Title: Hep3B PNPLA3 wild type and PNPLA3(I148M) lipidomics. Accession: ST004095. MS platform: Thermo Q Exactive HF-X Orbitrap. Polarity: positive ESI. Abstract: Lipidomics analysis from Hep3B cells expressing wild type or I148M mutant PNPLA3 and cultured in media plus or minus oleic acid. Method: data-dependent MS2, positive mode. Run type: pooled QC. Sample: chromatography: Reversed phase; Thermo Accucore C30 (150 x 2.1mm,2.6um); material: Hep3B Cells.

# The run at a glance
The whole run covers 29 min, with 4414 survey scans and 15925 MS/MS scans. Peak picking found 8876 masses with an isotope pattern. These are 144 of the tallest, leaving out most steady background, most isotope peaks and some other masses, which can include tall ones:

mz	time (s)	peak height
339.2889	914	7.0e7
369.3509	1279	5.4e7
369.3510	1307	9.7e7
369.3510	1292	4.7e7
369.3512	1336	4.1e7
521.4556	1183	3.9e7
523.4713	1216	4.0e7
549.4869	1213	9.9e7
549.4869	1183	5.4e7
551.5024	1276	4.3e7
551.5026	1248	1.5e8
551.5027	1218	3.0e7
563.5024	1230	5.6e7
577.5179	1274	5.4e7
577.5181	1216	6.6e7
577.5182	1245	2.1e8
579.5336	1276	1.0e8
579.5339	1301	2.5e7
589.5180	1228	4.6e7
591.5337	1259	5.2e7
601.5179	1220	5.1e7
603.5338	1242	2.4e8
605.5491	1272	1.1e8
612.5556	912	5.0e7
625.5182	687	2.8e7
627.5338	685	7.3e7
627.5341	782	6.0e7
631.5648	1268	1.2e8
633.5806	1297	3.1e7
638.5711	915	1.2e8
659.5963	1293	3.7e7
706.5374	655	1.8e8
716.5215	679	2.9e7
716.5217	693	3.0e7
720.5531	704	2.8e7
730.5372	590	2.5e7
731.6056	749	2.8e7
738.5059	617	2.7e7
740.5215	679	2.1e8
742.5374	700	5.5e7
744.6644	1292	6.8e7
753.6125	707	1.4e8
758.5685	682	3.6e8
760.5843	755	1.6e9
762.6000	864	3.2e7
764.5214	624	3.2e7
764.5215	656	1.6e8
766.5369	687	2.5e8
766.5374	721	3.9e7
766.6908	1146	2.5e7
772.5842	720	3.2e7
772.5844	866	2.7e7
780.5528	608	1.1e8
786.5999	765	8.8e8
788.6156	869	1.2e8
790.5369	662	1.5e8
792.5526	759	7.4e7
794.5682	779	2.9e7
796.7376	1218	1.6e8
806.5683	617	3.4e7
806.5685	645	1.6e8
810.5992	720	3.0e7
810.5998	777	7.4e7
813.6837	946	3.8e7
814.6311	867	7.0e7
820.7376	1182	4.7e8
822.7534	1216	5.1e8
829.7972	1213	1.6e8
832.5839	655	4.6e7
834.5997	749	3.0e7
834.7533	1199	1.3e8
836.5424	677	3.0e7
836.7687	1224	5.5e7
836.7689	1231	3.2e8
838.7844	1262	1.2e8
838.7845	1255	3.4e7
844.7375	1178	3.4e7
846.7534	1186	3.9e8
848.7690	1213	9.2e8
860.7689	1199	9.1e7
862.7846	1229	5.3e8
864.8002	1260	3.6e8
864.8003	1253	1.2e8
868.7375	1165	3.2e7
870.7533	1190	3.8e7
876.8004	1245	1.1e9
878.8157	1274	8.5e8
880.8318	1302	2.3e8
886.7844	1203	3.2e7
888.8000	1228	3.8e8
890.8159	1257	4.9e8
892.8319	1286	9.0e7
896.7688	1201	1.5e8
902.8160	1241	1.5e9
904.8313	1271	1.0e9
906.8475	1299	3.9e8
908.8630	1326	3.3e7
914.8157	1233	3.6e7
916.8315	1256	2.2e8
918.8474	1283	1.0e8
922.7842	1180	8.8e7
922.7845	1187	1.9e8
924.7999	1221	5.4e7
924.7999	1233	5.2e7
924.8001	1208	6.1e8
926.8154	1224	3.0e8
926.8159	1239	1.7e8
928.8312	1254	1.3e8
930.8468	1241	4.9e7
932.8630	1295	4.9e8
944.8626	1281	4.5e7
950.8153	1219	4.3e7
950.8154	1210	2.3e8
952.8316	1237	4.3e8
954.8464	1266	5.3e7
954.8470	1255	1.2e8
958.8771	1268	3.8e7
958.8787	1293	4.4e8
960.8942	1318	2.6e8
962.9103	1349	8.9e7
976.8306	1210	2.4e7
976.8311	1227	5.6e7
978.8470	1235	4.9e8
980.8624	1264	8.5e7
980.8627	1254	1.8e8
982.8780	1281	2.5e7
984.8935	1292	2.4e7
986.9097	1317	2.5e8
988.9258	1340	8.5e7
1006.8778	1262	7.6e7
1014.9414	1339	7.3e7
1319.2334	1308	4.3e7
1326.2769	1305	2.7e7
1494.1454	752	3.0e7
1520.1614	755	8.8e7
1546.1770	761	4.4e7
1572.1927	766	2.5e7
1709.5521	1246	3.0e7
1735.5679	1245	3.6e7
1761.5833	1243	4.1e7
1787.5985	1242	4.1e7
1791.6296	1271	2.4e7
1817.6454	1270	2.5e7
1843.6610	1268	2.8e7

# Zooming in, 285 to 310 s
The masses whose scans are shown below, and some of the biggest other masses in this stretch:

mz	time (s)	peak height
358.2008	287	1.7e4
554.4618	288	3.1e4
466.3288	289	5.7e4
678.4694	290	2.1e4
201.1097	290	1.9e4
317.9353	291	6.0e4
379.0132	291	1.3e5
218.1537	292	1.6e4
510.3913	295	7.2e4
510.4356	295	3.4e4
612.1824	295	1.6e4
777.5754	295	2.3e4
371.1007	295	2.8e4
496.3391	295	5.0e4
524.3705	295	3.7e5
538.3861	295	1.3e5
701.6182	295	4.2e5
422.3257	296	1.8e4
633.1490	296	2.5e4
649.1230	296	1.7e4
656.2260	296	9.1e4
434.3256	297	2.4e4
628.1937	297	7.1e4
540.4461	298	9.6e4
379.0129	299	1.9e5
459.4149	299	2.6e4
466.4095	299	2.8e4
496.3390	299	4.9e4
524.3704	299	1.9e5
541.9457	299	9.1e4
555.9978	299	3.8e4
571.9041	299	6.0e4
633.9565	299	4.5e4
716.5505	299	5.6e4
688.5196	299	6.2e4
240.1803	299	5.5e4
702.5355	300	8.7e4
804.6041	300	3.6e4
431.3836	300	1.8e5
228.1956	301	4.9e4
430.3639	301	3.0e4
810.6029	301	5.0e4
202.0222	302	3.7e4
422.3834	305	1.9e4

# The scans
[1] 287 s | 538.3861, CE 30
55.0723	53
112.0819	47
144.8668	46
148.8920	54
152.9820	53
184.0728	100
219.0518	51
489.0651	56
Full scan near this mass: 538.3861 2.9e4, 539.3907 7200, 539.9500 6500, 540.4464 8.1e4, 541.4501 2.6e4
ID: Best ion formula, uncertain: C27H57NO7P+. Much of the strong signal is not assigned to this ion.

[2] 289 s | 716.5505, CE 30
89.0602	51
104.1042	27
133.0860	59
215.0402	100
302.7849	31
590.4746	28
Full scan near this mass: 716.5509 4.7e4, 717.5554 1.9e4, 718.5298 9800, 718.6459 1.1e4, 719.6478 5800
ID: Best ion formula, uncertain: C36H78NO12+. (p = 0.54).
Peak assignments: m/z 89.0602 C4H9O2+; m/z 133.0860 C6H13O3+; m/z 215.0402 C5H11O9+

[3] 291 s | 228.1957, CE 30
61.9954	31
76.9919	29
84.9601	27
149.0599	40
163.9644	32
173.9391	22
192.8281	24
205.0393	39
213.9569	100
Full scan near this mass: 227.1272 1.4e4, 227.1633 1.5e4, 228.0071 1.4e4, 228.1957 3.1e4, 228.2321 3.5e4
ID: Best ion formula, uncertain: C13H26NO2+. A better scan would help confirm this. Much of the strong signal is not assigned to this ion. The spectrum may be mixed.

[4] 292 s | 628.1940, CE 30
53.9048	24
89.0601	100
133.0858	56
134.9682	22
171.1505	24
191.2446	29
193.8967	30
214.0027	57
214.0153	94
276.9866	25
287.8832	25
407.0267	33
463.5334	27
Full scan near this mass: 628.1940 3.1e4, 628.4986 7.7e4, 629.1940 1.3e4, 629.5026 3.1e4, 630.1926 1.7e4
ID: No annotation. The spectrum may be mixed.

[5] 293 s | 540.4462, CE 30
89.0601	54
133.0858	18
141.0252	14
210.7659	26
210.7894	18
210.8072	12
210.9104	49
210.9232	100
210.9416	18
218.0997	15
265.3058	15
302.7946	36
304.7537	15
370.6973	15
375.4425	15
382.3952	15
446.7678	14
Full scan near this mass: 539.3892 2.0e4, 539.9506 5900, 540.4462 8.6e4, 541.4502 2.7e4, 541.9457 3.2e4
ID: No annotation.

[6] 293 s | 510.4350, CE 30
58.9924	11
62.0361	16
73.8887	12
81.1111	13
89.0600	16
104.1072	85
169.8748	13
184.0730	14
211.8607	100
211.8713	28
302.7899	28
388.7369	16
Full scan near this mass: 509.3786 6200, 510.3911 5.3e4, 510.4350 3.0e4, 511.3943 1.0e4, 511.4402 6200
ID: Unassigned. The spectrum may be mixed.

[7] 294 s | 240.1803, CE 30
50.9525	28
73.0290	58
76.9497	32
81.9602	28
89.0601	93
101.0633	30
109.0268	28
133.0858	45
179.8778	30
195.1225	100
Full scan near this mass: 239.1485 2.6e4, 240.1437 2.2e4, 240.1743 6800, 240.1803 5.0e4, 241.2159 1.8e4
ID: Best ion formula, uncertain: C10H26NO5+. The call may need more than this one scan. (p = 0.82).
Ranked candidates for C10H22O5 [M+NH4]+: 3,6,9,12-Tetraoxatetradecan-1-ol, CCOCCOCCOCCOCCO (36%); something else (64%)
Peak assignments: m/z 73.0290 C3H5O2+; m/z 89.0601 C4H9O2+; m/z 195.1225 C8H19O5+ (loss of C2H7N)

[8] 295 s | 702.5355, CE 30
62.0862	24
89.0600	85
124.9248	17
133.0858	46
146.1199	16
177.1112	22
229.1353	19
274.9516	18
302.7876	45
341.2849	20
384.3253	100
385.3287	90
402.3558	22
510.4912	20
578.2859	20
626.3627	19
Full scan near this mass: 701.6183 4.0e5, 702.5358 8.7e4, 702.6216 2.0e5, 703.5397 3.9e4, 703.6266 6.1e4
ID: Best ion formula, uncertain: C35H76NO12+. The spectrum may be mixed.

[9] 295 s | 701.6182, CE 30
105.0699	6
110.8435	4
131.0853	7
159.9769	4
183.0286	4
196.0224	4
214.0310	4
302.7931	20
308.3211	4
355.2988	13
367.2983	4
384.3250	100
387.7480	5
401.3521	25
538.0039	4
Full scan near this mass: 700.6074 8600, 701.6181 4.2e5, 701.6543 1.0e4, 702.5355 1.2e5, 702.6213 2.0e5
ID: Best ion formula, uncertain: C44H81N2O4+. (p = 0.67).
Ranked candidates for C44H80N2O4 [M+H]+: CCCCCCC(O)CCCCCCCCCCC(=O)NCc1cccc(CNC(=O)CCCCCCCCCCC(O)CCCCCC)c1 (31%); something else (69%)
Peak assignments: m/z 105.0699 C8H9+; m/z 131.0853 C10H11+

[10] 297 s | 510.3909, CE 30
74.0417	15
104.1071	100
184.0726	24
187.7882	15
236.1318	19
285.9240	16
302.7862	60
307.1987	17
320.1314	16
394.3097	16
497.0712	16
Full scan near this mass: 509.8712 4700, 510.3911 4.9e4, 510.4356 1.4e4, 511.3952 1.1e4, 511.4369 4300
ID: A weak lead: LPC O-18:0, C26H56NO6P, [M+H]+.

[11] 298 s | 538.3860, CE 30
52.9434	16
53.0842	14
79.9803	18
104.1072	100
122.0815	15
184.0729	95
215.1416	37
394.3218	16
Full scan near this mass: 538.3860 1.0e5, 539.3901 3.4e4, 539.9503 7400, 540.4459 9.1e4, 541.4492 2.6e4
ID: Lipid: LPC 19:0 (C27H56NO7P, [M+H]+). The spectrum gives chain length, not branching or attachment site.
Peak assignments: m/z 104.1072 C5H14NO+; m/z 122.0815 C4H12NO3+; m/z 184.0729 C5H15NO4P+

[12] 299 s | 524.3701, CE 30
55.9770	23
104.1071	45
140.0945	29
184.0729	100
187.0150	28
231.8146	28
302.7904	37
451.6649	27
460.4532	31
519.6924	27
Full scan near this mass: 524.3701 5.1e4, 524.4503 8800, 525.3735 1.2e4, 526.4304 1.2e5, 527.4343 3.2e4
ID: Fragments are those of a lysophosphatidylcholine. Mass fits LPC 18:0, C26H54NO7P, as [M+H]+. Branching and the place of the chain on the backbone are not determined.
Peak assignments: m/z 104.1071 C5H14NO+; m/z 184.0729 C5H15NO4P+; m/z 187.0150 C7H8O4P+

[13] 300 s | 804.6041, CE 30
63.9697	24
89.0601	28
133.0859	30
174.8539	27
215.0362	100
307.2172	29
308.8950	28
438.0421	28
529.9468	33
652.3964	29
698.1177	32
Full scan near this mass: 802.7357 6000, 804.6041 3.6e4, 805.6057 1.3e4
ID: Unknown.

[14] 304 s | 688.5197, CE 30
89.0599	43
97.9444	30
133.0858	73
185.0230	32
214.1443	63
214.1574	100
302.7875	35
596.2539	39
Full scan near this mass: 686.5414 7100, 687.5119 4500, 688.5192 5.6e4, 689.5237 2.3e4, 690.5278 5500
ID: Best ion formula, uncertain: C34H74NO12+. (p = 0.52).
Peak assignments: m/z 89.0599 C4H9O2+; m/z 133.0858 C6H13O3+; m/z 214.1443 C11H20NO3+

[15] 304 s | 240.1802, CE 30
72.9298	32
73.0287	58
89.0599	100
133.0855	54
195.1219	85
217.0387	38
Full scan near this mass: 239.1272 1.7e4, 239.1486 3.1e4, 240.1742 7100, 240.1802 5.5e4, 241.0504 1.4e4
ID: Best ion formula, uncertain: C10H26NO5+. The call may need more than this one scan.

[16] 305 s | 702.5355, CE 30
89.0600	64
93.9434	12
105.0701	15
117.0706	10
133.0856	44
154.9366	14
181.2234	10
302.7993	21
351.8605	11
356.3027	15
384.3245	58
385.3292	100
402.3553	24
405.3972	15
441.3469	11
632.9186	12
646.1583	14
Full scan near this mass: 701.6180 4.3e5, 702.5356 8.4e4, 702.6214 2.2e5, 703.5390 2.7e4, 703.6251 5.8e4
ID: Not annotated. The spectrum may be mixed.

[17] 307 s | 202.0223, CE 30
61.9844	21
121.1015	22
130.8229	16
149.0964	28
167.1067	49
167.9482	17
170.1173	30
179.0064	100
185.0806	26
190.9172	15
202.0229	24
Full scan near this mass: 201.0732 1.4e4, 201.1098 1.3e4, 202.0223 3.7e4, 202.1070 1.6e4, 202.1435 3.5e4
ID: Unknown. The spectrum may be mixed.

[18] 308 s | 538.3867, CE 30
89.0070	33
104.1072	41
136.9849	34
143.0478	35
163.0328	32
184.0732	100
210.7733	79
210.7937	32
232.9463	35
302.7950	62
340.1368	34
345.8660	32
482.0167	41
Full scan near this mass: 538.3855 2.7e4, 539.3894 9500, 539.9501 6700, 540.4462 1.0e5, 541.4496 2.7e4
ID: Level 3: LPC 19:0 | C27H56NO7P | [M+H]+.
Peak assignments: m/z 104.1072 C5H14NO+; m/z 143.0478 C3H12O4P+; m/z 184.0732 C5H15NO4P+

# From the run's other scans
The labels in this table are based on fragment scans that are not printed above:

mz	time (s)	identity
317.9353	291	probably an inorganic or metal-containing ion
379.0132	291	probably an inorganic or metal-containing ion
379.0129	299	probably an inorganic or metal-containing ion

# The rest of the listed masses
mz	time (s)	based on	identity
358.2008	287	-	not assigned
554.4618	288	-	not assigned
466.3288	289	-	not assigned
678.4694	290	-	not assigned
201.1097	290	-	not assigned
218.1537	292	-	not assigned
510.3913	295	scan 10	tentatively LPC O-18:0, C26H56NO6P [M+H]+
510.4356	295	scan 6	not assigned
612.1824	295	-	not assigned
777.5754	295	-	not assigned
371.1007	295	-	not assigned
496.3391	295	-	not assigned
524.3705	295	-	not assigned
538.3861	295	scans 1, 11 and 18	LPC 19:0, C27H56NO7P [M+H]+
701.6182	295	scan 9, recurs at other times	tentatively C44H81N2O4+ (perhaps background, or a peak's tail)
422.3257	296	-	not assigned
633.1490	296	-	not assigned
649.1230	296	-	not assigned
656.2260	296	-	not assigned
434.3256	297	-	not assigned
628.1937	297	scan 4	not assigned
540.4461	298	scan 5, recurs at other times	not assigned (perhaps background, or a peak's tail)
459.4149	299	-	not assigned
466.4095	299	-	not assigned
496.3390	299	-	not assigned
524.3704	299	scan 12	LPC 18:0, C26H54NO7P [M+H]+
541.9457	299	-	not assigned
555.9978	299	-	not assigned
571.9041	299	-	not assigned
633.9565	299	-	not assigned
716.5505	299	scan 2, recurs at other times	tentatively C36H78NO12+ (perhaps background, or a peak's tail)
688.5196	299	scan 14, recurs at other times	tentatively C34H74NO12+ (perhaps background, or a peak's tail)
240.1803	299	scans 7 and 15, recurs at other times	tentatively C10H26NO5+ (perhaps background, or a peak's tail)
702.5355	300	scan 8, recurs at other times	tentatively C35H76NO12+ (the spectrum may be mixed) (perhaps background, or a peak's tail)
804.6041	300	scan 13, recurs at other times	not assigned (perhaps background, or a peak's tail)
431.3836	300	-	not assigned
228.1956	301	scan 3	tentatively C13H26NO2+ (the spectrum may be mixed)
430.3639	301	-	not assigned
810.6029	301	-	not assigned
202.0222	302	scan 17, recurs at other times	not assigned (perhaps background, or a peak's tail)
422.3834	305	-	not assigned